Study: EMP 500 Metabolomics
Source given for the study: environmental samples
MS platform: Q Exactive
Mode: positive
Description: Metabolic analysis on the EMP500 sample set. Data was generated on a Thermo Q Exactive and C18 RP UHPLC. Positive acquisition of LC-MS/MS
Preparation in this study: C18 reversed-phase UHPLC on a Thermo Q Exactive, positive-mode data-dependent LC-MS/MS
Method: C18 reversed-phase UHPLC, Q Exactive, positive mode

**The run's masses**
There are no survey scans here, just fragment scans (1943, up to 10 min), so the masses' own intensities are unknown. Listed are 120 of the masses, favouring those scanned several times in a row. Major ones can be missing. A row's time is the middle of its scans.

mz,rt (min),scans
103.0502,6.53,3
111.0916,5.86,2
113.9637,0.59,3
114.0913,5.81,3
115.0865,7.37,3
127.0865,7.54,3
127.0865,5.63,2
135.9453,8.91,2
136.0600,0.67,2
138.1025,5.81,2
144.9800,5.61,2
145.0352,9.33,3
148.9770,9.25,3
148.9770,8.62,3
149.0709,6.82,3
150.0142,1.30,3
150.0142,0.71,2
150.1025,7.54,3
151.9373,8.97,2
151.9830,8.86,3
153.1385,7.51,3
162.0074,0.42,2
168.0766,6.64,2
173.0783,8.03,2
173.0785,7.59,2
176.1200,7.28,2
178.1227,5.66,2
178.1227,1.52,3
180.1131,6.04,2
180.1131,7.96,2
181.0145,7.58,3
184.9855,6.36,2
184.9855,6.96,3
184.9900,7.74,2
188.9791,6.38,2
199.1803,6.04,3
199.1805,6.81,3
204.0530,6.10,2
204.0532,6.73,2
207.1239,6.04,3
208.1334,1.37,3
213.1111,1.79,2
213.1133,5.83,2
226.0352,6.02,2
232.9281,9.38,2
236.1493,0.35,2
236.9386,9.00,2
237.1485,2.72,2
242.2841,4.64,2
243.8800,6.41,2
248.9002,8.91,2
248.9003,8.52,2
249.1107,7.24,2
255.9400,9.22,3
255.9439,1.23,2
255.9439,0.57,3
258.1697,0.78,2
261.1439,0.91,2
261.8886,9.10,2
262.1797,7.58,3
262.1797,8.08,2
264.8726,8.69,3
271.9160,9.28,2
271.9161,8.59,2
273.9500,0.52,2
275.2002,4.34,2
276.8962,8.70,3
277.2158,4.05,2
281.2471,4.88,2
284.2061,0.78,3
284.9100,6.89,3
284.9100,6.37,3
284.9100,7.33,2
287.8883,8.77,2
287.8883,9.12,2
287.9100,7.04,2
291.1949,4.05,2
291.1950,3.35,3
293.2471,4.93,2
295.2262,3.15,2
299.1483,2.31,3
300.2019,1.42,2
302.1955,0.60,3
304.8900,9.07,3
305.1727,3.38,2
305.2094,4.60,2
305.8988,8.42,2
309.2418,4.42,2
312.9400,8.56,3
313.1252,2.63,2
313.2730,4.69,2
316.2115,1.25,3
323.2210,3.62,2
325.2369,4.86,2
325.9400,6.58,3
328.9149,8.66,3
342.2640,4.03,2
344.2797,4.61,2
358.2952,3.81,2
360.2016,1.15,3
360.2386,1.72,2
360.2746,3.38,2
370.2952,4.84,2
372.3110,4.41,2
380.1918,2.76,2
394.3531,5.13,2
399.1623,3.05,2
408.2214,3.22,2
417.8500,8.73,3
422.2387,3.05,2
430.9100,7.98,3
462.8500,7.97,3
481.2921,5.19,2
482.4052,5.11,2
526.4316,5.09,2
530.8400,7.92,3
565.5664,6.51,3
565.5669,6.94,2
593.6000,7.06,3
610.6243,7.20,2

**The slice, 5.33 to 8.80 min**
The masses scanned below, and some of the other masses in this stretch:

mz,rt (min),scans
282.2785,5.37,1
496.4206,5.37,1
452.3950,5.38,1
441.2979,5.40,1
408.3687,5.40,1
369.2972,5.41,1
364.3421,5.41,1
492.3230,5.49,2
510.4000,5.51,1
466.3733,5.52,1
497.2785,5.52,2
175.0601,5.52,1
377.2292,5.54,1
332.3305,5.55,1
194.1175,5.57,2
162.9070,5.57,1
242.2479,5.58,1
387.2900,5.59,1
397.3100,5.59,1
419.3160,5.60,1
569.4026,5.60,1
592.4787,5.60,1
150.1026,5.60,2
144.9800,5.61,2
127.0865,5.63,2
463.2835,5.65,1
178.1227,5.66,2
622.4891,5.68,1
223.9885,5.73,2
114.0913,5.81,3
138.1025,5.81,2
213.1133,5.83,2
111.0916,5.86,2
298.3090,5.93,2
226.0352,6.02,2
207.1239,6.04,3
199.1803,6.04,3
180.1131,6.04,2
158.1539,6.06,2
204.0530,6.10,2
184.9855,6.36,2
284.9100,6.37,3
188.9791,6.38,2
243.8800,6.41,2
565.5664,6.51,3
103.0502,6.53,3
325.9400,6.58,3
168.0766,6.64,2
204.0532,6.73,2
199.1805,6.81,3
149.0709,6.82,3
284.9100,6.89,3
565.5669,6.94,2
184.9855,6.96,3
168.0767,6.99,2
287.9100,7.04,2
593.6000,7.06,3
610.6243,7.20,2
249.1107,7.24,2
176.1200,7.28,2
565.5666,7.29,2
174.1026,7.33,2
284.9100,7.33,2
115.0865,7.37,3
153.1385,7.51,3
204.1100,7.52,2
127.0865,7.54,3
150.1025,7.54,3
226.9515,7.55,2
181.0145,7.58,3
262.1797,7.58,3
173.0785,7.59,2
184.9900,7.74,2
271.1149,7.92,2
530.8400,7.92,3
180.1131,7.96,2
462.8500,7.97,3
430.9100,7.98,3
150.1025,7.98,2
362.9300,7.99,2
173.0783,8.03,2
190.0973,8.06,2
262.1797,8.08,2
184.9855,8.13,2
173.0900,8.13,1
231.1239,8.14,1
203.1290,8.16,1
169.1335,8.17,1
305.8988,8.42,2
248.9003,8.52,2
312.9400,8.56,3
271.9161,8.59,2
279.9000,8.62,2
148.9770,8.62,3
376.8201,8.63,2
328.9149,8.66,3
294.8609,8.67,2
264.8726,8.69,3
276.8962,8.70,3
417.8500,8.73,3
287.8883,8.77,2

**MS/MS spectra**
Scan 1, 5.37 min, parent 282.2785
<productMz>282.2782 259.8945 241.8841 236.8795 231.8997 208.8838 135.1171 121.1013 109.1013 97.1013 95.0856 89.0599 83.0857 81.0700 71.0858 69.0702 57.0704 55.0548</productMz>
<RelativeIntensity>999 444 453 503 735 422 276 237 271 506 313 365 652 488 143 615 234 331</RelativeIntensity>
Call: Ion formula probably C18H36NO+.
Peak assignments:
- 282.2782: C18H36NO+ (precursor)
- 135.1171: C10H15+
- 121.1013: C9H13+
- 109.1013: C8H13+
- 97.1013: C7H13+
- 95.0856: C7H11+
- 83.0857: C6H11+
- 81.0700: C6H9+
- 71.0858: C5H11+
- 69.0702: C5H9+
- 57.0704: C4H9+
- 55.0548: C4H7+

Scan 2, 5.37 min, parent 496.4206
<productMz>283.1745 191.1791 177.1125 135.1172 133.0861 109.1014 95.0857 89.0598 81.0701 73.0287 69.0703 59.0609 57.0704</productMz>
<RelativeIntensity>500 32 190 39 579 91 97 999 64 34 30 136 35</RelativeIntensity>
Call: Ion C26H58NO7+, likely [M+NH4]+ of C26H54O7; structure open.
Peak assignments:
- 283.1745: C12H27O7+
- 109.1014: C8H13+
- 95.0857: C7H11+
- 81.0701: C6H9+

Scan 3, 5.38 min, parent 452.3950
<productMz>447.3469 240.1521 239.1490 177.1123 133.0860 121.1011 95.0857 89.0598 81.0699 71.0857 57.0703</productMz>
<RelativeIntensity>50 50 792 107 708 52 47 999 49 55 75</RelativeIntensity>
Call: [M+NH4]+ of C24H50O6; probably CCCCCCCCCCCCCCOCCOCCOCCOCCOCCO or a near isomer. Class: Organooxygen compounds.
Peak assignments:
- 239.1490: C10H23O6+
- 121.1011: C9H13+
- 95.0857: C7H11+
- 81.0699: C6H9+
- 71.0857: C5H11+
- 57.0703: C4H9+

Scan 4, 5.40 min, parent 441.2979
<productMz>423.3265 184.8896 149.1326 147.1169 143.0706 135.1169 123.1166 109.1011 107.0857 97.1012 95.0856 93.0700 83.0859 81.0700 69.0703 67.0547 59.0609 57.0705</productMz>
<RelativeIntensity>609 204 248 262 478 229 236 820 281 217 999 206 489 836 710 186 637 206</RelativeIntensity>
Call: Small ions: 149.1326 C11H17+, 147.1169 C11H15+, 143.0706 C7H11O3+, 135.1169 C10H15+, 123.1166 C9H15+, 109.1011 C8H13+, 107.0857 C8H11+, 97.1012 C7H13+, 95.0856 C7H11+, 93.0700 C7H9+, 83.0859 C6H11+, 81.0700 C6H9+, 69.0703 C5H9+, 67.0547 C5H7+, 59.0609 C2H7N2+, 57.0705 C4H9+. Formula candidates: C28H41O4+ 0.26.

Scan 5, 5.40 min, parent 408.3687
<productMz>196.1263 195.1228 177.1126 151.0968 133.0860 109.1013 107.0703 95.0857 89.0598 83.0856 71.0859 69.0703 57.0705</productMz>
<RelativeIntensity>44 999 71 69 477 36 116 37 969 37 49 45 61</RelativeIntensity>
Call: [M+NH4]+ of C22H46O5; a weak lead is 2-[2-[2-(2-tetradecoxyethoxy)ethoxy]ethoxy]ethanol, CCCCCCCCCCCCCCOCCOCCOCCOCCO or something close to it. Class: Organooxygen compounds.
Peak assignments:
- 195.1228: C8H19O5+
- 151.0968: C6H15O4+
- 107.0703: C4H11O3+
- 71.0859: C5H11+
- 69.0703: C5H9+
- 57.0705: C4H9+

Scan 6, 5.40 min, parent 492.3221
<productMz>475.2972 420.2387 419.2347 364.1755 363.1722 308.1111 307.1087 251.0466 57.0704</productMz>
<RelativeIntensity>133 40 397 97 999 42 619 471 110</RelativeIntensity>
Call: Tentatively bis(2,4-ditert-butylphenyl) hydrogen phosphate, CC(C)(C)c1ccc(OP(=O)(O)Oc2ccc(C(C)(C)C)cc2C(C)(C)C)c(C(C)(C)C)c1 (C28H43O4P, [M+NH4]+). Class: Organic phosphoric acids and derivatives.
Peak assignments:
- 475.2972: C28H44O4P+ (NH3 lost)
- 419.2347: C24H36O4P+ (C4H11N lost)
- 363.1722: C20H28O4P+
- 307.1087: C16H20O4P+
- 251.0466: C12H12O4P+
- 57.0704: C4H9+
Chance of each structure for C28H43O4P [M+NH4]+:
- bis(2,4-ditert-butylphenyl) hydrogen phosphate, CC(C)(C)c1ccc(OP(=O)(O)Oc2ccc(C(C)(C)C)cc2C(C)(C)C)c(C(C)(C)C)c1 (64%)
- bis(2,6-ditert-butylphenyl) hydrogen phosphate, CC(C)(C)c1cccc(C(C)(C)C)c1OP(=O)(O)Oc1c(C(C)(C)C)cccc1C(C)(C)C (4%)
- bis(3,5-ditert-butylphenyl) hydrogen phosphate, CC(C)(C)c1cc(OP(=O)(O)Oc2cc(C(C)(C)C)cc(C(C)(C)C)c2)cc(C(C)(C)C)c1 (3%)
- other (29%)

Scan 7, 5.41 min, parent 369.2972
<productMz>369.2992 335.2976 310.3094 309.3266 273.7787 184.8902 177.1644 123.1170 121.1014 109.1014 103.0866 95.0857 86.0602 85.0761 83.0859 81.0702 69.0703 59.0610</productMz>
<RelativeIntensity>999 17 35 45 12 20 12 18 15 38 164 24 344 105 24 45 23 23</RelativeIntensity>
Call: Ion formula probably C22H41O4+. This scan alone may not settle the call.

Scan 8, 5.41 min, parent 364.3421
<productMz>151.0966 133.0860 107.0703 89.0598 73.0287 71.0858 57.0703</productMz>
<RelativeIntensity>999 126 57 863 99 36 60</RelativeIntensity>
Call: [M+NH4]+ of C20H42O4; a weak lead is 2-[2-(2-tetradecoxyethoxy)ethoxy]ethanol, CCCCCCCCCCCCCCOCCOCCOCCO or something close to it. Class: Organooxygen compounds.
Peak assignments:
- 151.0966: C6H15O4+
- 107.0703: C4H11O3+
- 73.0287: C3H5O2+
- 57.0703: C4H9+

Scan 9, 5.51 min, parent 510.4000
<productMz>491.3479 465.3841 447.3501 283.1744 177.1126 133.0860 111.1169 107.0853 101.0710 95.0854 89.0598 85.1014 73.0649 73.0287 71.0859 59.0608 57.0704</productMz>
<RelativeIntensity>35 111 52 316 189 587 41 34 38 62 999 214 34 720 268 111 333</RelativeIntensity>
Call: Ion formula probably C26H56NO8+.
Peak assignments:
- 283.1744: C12H27O7+
- 177.1126: C8H17O4+
- 133.0860: C6H13O3+
- 111.1169: C8H15+
- 95.0854: C7H11+
- 89.0598: C4H9O2+
- 85.1014: C6H13+
- 73.0287: C3H5O2+
- 71.0859: C5H11+
- 57.0704: C4H9+

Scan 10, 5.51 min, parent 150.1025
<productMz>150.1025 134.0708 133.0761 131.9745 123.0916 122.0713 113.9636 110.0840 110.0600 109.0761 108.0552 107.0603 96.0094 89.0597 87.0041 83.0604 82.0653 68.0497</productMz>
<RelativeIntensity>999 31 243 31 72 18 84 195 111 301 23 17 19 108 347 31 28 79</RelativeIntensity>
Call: Ion formula C8H12N3+; adduct and structure open.
Peak assignments:
- 150.1025: C8H12N3+ (precursor)
- 134.0708: C7H8N3+ (CH4 lost)
- 133.0761: C8H9N2+ (NH3 lost)
- 123.0916: C7H11N2+ (HCN lost)
- 122.0713: C6H8N3+ (C2H4 lost)
- 109.0761: C6H9N2+ (C2H3N lost)
- 108.0552: C5H6N3+ (C3H6 lost)
- 107.0603: C6H7N2+ (C2H5N lost)
- 83.0604: C4H7N2+ (C4H5N lost)
- 82.0653: C5H8N+ (C3H4N2 lost)
- 68.0497: C4H6N+ (C4H6N2 lost)

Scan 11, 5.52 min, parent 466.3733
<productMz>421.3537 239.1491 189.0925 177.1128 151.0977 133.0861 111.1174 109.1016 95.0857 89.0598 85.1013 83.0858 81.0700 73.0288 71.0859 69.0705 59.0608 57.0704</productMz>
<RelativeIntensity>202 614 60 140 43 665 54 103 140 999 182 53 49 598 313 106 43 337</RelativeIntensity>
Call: [M+NH4]+ of C24H48O7; a weak lead is CCCCCCCCCCCCCOCCOCCOCCOCCOCC(=O)OC or something close to it. Class: Carboxylic acids and derivatives. This scan alone may not settle the call.
Peak assignments:
- 421.3537: C23H49O6+ (CH3NO lost)
- 239.1491: C10H23O6+
- 111.1174: C8H15+
- 109.1016: C8H13+
- 95.0857: C7H11+
- 85.1013: C6H13+
- 83.0858: C6H11+
- 81.0700: C6H9+
- 73.0288: C3H5O2+
- 71.0859: C5H11+
- 69.0705: C5H9+
- 57.0704: C4H9+

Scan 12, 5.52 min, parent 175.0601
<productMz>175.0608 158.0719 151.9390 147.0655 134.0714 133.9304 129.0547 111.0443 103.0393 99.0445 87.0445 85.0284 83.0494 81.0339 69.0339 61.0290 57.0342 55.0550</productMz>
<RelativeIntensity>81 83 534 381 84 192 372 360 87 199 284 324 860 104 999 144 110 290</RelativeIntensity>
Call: Ion C7H11O5+, likely [M+H]+ of C7H10O5; structure open.
Peak assignments:
- 175.0608: C7H11O5+ (precursor)
- 147.0655: C6H11O4+ (CO lost)
- 129.0547: C6H9O3+ (CH2O2 lost)
- 111.0443: C6H7O2+ (CH2O2 + H2O lost)
- 103.0393: C4H7O3+ (C3H4O2 lost)
- 99.0445: C5H7O2+ (C2H4O3 lost)
- 87.0445: C4H7O2+ (C3H4O3 lost)
- 85.0284: C4H5O2+ (C3H6O3 lost)
- 83.0494: C5H7O+ (C2H4O4 lost)
- 81.0339: C5H5O+ (C2H6O4 lost)
- 69.0339: C4H5O+
- 61.0290: C2H5O2+
- 57.0342: C3H5O+
- 55.0550: C4H7+
Chance of each structure:
- O=COC1COC2C(O)COC12 as [M+H]+ (41%)
- [2-(3,4-dihydroxyoxolan-2-yl)-2-hydroxyethyl] formate, O=COCC(O)C1OCC(O)C1O as [M+H-H2O]+ (6%)
- 3,5,10,11-tetraoxatricyclo[6.2.1.02,6]undecan-7-ol, OC1C2COC(O2)C2OCOC12 as [M+H]+ (6%)
- other (47%)

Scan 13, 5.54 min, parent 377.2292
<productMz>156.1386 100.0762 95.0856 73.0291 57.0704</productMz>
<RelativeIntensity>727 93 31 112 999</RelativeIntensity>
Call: Ion formula probably C20H34NaO5+. Another ion of the same compound would help confirm this.
Peak assignments:
- 73.0291: C3H5O2+
- 57.0704: C4H9+

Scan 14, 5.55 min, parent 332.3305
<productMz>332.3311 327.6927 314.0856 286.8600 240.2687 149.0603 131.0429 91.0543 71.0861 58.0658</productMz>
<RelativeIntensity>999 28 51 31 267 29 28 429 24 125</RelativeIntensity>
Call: [M]+ of C23H42N; probably Benzyl-dimethyl-tetradecylammonium, CCCCCCCCCCCCCC[N+](C)(C)Cc1ccccc1 or a near isomer. Class: Benzene and substituted derivatives.
Peak assignments:
- 332.3311: C23H42N+ (precursor)
- 240.2687: C16H34N+ (C7H8 lost)
- 91.0543: C7H7+
- 71.0861: C5H11+
- 58.0658: C3H8N+

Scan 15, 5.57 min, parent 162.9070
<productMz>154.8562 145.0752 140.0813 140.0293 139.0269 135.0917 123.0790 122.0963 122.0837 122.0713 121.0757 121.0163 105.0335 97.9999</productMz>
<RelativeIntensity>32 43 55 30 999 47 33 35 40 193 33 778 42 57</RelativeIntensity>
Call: Unknown.

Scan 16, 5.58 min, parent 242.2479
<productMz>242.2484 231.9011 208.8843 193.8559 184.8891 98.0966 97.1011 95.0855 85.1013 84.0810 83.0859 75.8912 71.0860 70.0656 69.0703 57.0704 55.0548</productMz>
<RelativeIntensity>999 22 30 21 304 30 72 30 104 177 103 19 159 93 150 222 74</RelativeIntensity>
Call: Ion C15H32NO+, likely [M+H]+ of C15H31NO; structure open.
Peak assignments:
- 242.2484: C15H32NO+ (precursor)
- 98.0966: C6H12N+
- 97.1011: C7H13+
- 95.0855: C7H11+
- 85.1013: C6H13+
- 84.0810: C5H10N+
- 83.0859: C6H11+
- 71.0860: C5H11+
- 70.0656: C4H8N+
- 69.0703: C5H9+
- 57.0704: C4H9+
- 55.0548: C4H7+

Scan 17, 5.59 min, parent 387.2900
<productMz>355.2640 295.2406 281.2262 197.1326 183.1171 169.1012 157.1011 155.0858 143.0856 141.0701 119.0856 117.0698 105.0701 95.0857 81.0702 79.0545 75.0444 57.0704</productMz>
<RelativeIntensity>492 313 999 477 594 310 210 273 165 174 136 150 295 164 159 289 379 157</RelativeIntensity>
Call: Ion formula probably C25H39O3+. This scan alone may not settle the call.
Peak assignments:
- 355.2640: C24H35O2+ (CH4O lost)
- 295.2406: C22H31+ (C3H8O3 lost)
- 281.2262: C21H29+
- 197.1326: C15H17+
- 183.1171: C14H15+
- 169.1012: C13H13+
- 157.1011: C12H13+
- 155.0858: C12H11+
- 143.0856: C11H11+
- 141.0701: C11H9+
- 119.0856: C9H11+
- 117.0698: C9H9+
- 105.0701: C8H9+
- 95.0857: C7H11+
- 81.0702: C6H9+
- 79.0545: C6H7+
- 75.0444: C3H7O2+
- 57.0704: C4H9+

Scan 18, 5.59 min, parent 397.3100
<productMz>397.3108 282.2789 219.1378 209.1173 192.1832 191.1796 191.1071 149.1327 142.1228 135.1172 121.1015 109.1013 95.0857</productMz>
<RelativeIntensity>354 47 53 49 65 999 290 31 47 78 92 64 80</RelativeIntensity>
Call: Ion formula probably C27H41O2+.
Peak assignments:
- 397.3108: C27H41O2+ (precursor)
- 219.1378: C14H19O2+
- 191.1796: C14H23+
- 191.1071: C12H15O2+
- 135.1172: C10H15+
- 121.1015: C9H13+
- 109.1013: C8H13+
- 95.0857: C7H11+

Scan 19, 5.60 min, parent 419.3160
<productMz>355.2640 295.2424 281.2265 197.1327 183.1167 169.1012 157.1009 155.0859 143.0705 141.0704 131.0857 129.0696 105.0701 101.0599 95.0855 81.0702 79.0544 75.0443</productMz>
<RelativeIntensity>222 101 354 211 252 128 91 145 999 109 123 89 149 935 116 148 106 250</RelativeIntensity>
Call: Ion formula probably C26H43O4+.
Peak assignments:
- 355.2640: C24H35O2+
- 197.1327: C15H17+
- 183.1167: C14H15+
- 169.1012: C13H13+
- 157.1009: C12H13+
- 155.0859: C12H11+
- 143.0705: C7H11O3+
- 141.0704: C11H9+
- 131.0857: C10H11+
- 129.0696: C10H9+
- 105.0701: C8H9+
- 101.0599: C5H9O2+
- 95.0855: C7H11+
- 81.0702: C6H9+
- 79.0544: C6H7+
- 75.0443: C3H7O2+
Chance of each structure for C26H42O4 [M+H]+:
- Maxacalcitol, C=C1C(=CC=C2CCCC3(C)C2CCC3C(C)OCCC(C)(C)O)CC(O)CC1O (26%)
- other (74%)

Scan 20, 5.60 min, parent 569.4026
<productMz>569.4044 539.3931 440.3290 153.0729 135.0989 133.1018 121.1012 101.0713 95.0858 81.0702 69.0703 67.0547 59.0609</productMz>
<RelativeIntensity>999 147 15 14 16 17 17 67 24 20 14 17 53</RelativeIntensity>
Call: Neutral losses: CH2O to 539.3931. Small ions: 133.1018 C10H13+, 121.1012 C9H13+, 101.0713 C4H9N2O+, 95.0858 C7H11+, 81.0702 C6H9+, 69.0703 C5H9+, 67.0547 C5H7+, 59.0609 C2H7N2+.

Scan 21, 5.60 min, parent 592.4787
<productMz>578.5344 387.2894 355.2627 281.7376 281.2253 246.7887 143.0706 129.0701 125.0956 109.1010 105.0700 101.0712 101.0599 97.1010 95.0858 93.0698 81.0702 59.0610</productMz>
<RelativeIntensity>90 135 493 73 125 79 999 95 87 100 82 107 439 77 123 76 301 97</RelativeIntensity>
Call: Small ions: 143.0706 C7H11O3+, 129.0701 C10H9+, 109.1010 C8H13+, 105.0700 C8H9+, 101.0712 C4H9N2O+, 101.0599 C5H9O2+, 97.1010 C7H13+, 95.0858 C7H11+, 93.0698 C7H9+, 81.0702 C6H9+, 59.0610 C2H7N2+.

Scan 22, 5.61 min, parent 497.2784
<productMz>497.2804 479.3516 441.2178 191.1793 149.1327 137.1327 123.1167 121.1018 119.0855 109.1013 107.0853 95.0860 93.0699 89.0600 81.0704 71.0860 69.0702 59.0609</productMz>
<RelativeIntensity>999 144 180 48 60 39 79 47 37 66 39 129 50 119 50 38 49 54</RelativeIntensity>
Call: This mass peaks at the same time as that of scan 6, and together they fit one molecule, C28H43O4P, as [M+NH4]+ there and [M+Na]+ here. From this scan alone: Tentatively Cc1c(C)c(S(=O)(=O)NC(N)=NCCCC(N)C(=O)OC(C)(C)C)c(C)c2c1OC(C)(C)CC2 (C24H40N4O5S, [M+H]+). This scan alone may not settle the call.
Peak assignments:
- 497.2804: C24H41N4O5S+ (precursor)
- 441.2178: C20H33N4O5S+ (C4H8 lost)
- 191.1793: C14H23+
- 149.1327: C11H17+
- 137.1327: C10H17+
- 123.1167: C9H15+
- 121.1018: C9H13+
- 119.0855: C9H11+
- 109.1013: C8H13+
- 107.0853: C8H11+
- 95.0860: C7H11+
- 93.0699: C7H9+
- 81.0704: C6H9+
- 71.0860: C5H11+
- 69.0702: C5H9+
- 59.0609: C2H7N2+
Chance of each structure for C24H40N4O5S [M+H]+:
- Cc1c(C)c(S(=O)(=O)NC(N)=NCCCC(N)C(=O)OC(C)(C)C)c(C)c2c1OC(C)(C)CC2 (53%)
- other (47%)

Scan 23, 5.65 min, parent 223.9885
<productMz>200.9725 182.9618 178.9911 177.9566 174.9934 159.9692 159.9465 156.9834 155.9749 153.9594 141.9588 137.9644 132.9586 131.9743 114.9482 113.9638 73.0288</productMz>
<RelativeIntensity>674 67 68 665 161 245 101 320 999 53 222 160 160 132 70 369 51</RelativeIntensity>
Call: Likely inorganic or metal-containing ion.

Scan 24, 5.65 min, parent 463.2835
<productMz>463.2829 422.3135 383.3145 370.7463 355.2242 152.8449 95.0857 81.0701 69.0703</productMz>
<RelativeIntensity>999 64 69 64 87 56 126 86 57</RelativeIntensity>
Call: Ion formula probably C28H40NaO4+. This scan alone may not settle the call.
Peak assignments:
- 463.2829: C28H40NaO4+ (precursor)
- 355.2242: C21H32NaO3+
- 95.0857: C7H11+
- 81.0701: C6H9+
- 69.0703: C5H9+
Chance of each structure for C28H40O4 [M+Na]+:
- Jiangxienone, CC(C)C(C)C=CC(C)C1CCC2C(=CC(=O)OC3(C)CCC=CC3=O)C(=O)CCC21C (29%)
- other (71%)

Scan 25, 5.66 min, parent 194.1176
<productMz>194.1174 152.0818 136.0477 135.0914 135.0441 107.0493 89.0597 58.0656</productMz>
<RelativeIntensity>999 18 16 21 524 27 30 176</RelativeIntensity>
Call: Ion C11H16NO2+, likely [M]+ of C11H16NO2; structure open.
Peak assignments:
- 194.1174: C11H16NO2+ (precursor)
- 135.0441: C8H7O2+ (C3H9N lost)
- 107.0493: C7H7O+ (C4H9NO lost)
- 58.0656: C3H8N+
Chance of each structure for C11H16NO2 [M]+:
- (4-carboxyphenyl)methyl-trimethylazanium, C[N+](C)(C)Cc1ccc(C(=O)O)cc1 (57%)
- (3-carboxyphenyl)methyl-trimethylazanium, C[N+](C)(C)Cc1cccc(C(=O)O)c1 (6%)
- other (37%)

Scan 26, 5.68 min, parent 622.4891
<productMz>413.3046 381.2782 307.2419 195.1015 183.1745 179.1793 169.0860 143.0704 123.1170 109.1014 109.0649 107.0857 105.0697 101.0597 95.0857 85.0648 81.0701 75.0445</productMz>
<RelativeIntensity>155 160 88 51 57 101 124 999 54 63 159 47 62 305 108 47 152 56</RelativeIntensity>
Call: Small ions: 143.0704 C7H11O3+, 123.1170 C9H15+, 109.1014 C8H13+, 109.0649 C7H9O+, 105.0697 C8H9+, 95.0857 C7H11+, 81.0701 C6H9+, 75.0445 C3H7O2+.

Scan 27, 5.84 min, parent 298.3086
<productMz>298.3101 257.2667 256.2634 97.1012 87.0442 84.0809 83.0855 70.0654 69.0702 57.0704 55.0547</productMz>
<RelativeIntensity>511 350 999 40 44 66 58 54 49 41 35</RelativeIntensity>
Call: Ion C19H40NO+, likely [M+H]+ of C19H39NO; structure open.
Peak assignments:
- 298.3101: C19H40NO+ (precursor)
- 256.2634: C16H34NO+ (C3H6 lost)
- 84.0809: C5H10N+
- 83.0855: C6H11+
- 70.0654: C4H8N+
- 69.0702: C5H9+
- 57.0704: C4H9+

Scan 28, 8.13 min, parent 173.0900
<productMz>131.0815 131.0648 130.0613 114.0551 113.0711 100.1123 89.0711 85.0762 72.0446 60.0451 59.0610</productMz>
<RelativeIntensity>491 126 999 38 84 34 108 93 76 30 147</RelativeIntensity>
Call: Ion C7H13N2O3+, likely [M+H]+ of C7H12N2O3; structure open.

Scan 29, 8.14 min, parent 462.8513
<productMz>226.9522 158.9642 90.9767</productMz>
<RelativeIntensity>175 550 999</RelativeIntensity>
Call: Likely salt cluster ion: C4H8O10Cl2Na6K+.

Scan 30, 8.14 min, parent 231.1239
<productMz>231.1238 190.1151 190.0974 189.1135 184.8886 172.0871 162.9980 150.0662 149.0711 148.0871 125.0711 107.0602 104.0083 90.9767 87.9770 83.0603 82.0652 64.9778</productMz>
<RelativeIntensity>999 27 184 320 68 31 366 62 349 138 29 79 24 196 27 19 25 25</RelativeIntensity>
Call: Ion formula C12H15N4O+; adduct and structure open. This scan alone may not settle the call.
Peak assignments:
- 231.1238: C12H15N4O+ (precursor)
- 190.0974: C10H12N3O+ (C2H3N lost)
- 189.1135: C10H13N4+ (C2H2O lost)
- 172.0871: C10H10N3+ (C2H5NO lost)
- 150.0662: C7H8N3O+ (C5H7N lost)
- 149.0711: C8H9N2O+ (C4H6N2 lost)
- 148.0871: C8H10N3+ (C4H5NO lost)
- 125.0711: C6H9N2O+
- 107.0602: C6H7N2+
- 83.0603: C4H7N2+
- 82.0652: C5H8N+

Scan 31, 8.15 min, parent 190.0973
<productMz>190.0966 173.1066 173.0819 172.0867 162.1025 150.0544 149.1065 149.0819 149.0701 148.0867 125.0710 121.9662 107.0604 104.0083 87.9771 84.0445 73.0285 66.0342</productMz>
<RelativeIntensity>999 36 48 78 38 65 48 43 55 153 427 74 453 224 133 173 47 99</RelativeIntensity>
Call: Ion formula probably C10H12N3O+.
Peak assignments:
- 190.0966: C10H12N3O+ (precursor)
- 172.0867: C10H10N3+ (H2O lost)
- 162.1025: C9H12N3+ (CO lost)
- 149.0701: C8H9N2O+ (C2H3N lost)
- 148.0867: C8H10N3+ (C2H2O lost)
- 125.0710: C6H9N2O+ (C4H3N lost)
- 107.0604: C6H7N2+ (C4H5NO lost)
- 84.0445: C4H6NO+
- 66.0342: C4H4N+
Chance of each structure for C10H11N3O [M+H]+:
- Cc1cc(C)n2c(=O)cc(C)nc2n1 (in silico) (11%)
- other (89%)

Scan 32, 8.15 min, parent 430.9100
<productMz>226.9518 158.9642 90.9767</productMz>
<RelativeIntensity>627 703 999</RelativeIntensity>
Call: Likely salt cluster ion.

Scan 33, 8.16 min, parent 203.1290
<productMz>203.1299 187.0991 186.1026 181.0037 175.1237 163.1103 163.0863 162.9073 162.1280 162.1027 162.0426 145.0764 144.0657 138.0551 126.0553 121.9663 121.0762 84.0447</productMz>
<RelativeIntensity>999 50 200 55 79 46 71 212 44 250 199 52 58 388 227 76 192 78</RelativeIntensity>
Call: Ion formula probably C11H15N4+. This scan alone may not settle the call.

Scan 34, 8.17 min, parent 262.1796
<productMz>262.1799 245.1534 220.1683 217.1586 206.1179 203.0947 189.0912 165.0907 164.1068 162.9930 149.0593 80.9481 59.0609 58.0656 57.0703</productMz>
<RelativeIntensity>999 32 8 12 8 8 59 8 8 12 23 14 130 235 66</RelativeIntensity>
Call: Ion C16H24NO2+, likely [M+H]+ of C16H23NO2; structure open. This scan alone may not settle the call.
Peak assignments:
- 262.1799: C16H24NO2+ (precursor)
- 245.1534: C16H21O2+ (NH3 lost)
- 217.1586: C15H21O+ (CH3NO lost)
- 189.0912: C12H13O2+ (C4H11N lost)
- 149.0593: C9H9O2+
- 58.0656: C3H8N+
- 57.0703: C4H9+

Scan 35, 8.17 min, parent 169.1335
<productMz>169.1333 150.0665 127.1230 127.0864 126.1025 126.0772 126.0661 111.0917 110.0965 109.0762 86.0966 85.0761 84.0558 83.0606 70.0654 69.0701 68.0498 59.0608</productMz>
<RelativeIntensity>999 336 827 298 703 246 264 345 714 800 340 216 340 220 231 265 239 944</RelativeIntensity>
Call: Ion C9H17N2O+, likely [M+H]+ of C9H16N2O; structure open.
Peak assignments:
- 169.1333: C9H17N2O+ (precursor)
- 127.1230: C7H15N2+ (C2H2O lost)
- 127.0864: C6H11N2O+ (C3H6 lost)
- 111.0917: C6H11N2+ (C3H6O lost)
- 110.0965: C7H12N+ (C2H5NO lost)
- 109.0762: C6H9N2+ (C3H8O lost)
- 86.0966: C5H12N+ (C4H5NO lost)
- 85.0761: C4H9N2+ (C5H8O lost)
- 83.0606: C4H7N2+ (C5H10O lost)
- 70.0654: C4H8N+ (C5H9NO lost)
- 69.0701: C5H9+
- 68.0498: C4H6N+
- 59.0608: C2H7N2+

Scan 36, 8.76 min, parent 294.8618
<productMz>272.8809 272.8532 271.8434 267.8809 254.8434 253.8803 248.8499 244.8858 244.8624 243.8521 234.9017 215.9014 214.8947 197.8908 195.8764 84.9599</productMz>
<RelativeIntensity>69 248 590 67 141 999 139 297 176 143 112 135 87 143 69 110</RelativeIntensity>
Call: Likely inorganic or metal-containing ion.

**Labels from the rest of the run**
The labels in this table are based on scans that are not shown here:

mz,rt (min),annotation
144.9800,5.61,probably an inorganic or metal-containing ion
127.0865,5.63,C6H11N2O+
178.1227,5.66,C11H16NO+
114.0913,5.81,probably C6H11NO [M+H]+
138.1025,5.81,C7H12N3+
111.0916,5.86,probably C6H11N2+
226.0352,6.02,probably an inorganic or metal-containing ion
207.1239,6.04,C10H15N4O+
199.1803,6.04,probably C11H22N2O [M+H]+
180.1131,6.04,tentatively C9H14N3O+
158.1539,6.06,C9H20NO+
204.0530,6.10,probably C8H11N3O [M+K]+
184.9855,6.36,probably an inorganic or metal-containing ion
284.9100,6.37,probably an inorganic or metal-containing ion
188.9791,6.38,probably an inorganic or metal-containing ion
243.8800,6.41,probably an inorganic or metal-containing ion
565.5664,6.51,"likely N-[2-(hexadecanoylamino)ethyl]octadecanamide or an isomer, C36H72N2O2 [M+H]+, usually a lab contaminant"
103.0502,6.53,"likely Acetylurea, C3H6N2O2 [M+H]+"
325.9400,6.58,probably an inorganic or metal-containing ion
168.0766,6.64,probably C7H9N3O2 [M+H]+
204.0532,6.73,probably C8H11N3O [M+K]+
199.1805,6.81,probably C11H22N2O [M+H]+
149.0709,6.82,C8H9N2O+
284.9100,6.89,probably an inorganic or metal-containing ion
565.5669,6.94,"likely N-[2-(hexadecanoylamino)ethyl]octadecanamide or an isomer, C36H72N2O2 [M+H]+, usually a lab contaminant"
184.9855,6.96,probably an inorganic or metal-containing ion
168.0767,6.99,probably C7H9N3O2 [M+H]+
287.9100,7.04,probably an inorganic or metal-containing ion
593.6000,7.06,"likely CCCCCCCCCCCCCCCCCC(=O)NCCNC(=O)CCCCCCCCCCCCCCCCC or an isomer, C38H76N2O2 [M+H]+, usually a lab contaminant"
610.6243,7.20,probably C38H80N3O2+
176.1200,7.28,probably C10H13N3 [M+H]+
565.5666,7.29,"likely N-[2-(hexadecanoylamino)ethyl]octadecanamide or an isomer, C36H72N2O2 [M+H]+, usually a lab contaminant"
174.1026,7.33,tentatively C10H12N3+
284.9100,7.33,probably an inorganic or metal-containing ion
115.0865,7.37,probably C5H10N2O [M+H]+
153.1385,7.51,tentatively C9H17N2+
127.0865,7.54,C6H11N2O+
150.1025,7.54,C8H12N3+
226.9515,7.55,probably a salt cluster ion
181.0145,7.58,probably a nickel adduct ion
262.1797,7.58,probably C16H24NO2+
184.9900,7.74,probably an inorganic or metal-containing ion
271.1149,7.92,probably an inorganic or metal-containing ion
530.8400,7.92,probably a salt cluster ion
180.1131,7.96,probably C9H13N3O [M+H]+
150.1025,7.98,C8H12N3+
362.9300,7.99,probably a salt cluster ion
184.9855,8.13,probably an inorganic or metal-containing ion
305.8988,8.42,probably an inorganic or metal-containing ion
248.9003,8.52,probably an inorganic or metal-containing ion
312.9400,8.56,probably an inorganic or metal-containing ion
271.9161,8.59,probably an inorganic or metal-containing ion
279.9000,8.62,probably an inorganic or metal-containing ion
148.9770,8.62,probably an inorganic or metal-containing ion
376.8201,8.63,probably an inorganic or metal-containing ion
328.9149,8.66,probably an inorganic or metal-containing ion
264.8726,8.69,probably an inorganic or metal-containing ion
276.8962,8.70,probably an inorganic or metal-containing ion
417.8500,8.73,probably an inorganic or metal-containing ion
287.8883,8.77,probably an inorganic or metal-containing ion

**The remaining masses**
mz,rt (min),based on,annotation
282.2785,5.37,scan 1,tentatively C18H36NO+
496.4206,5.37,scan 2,probably C26H54O7 [M+NH4]+
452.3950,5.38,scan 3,"likely CCCCCCCCCCCCCCOCCOCCOCCOCCOCCO or an isomer, C24H50O6 [M+NH4]+, usually a lab contaminant"
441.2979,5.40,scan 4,unknown
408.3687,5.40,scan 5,"tentatively 2-[2-[2-(2-tetradecoxyethoxy)ethoxy]ethoxy]ethanol or an isomer, C22H46O5 [M+NH4]+, usually a lab contaminant"
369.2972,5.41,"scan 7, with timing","tentatively C22H41O4+, though it may just be [M+Na]+ of the molecule that gives 364.3421 (tentatively 2-[2-(2-tetradecoxyethoxy)ethoxy]ethanol or an isomer), usually a lab contaminant"
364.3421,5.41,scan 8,"tentatively 2-[2-(2-tetradecoxyethoxy)ethoxy]ethanol or an isomer, C20H42O4 [M+NH4]+, usually a lab contaminant"
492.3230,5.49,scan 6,"tentatively bis(2,4-ditert-butylphenyl) hydrogen phosphate, C28H43O4P [M+NH4]+, usually a lab contaminant"
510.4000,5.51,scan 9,tentatively C26H56NO8+
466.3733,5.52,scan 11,"tentatively CCCCCCCCCCCCCOCCOCCOCCOCCOCC(=O)OC or an isomer, C24H48O7 [M+NH4]+, usually a lab contaminant"
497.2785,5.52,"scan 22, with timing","tentatively Cc1c(C)c(S(=O)(=O)NC(N)=NCCCC(N)C(=O)OC(C)(C)C)c(C)c2c1OC(C)(C)CC2, C24H40N4O5S [M+H]+, though it may just be [M+Na]+ of the molecule that gives 492.3230 (C28H43O4P), usually a lab contaminant"
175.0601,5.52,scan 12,probably C7H10O5 [M+H]+
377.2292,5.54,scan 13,tentatively C20H34NaO5+
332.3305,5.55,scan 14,"likely Benzyl-dimethyl-tetradecylammonium or an isomer, C23H42N [M]+, usually a lab contaminant"
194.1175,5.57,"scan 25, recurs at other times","probably C11H16NO2 [M]+ (perhaps background, or a peak's tail)"
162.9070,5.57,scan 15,unknown
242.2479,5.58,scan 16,probably C15H31NO [M+H]+
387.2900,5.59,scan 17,tentatively C25H39O3+
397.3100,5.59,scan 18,tentatively C27H41O2+
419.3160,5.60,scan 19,tentatively C26H43O4+
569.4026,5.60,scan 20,unknown
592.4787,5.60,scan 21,unknown
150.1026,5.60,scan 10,C8H12N3+
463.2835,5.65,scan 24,tentatively C28H40NaO4+
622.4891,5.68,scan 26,unknown
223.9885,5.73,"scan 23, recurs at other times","probably an inorganic or metal-containing ion (perhaps background, or a peak's tail)"
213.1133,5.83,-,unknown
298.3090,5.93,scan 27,probably C19H39NO [M+H]+
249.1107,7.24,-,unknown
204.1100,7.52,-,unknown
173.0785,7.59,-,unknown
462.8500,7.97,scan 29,probably a salt cluster ion
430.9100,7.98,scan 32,probably a salt cluster ion
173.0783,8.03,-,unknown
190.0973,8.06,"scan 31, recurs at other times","tentatively C10H12N3O+ (perhaps background, or a peak's tail)"
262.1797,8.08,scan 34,probably C16H23NO2 [M+H]+
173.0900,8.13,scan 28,probably C7H12N2O3 [M+H]+
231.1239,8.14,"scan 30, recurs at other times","probably C12H15N4O+ (perhaps background, or a peak's tail)"
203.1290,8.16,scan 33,tentatively C11H15N4+
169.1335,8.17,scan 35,probably C9H16N2O [M+H]+
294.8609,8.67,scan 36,probably an inorganic or metal-containing ion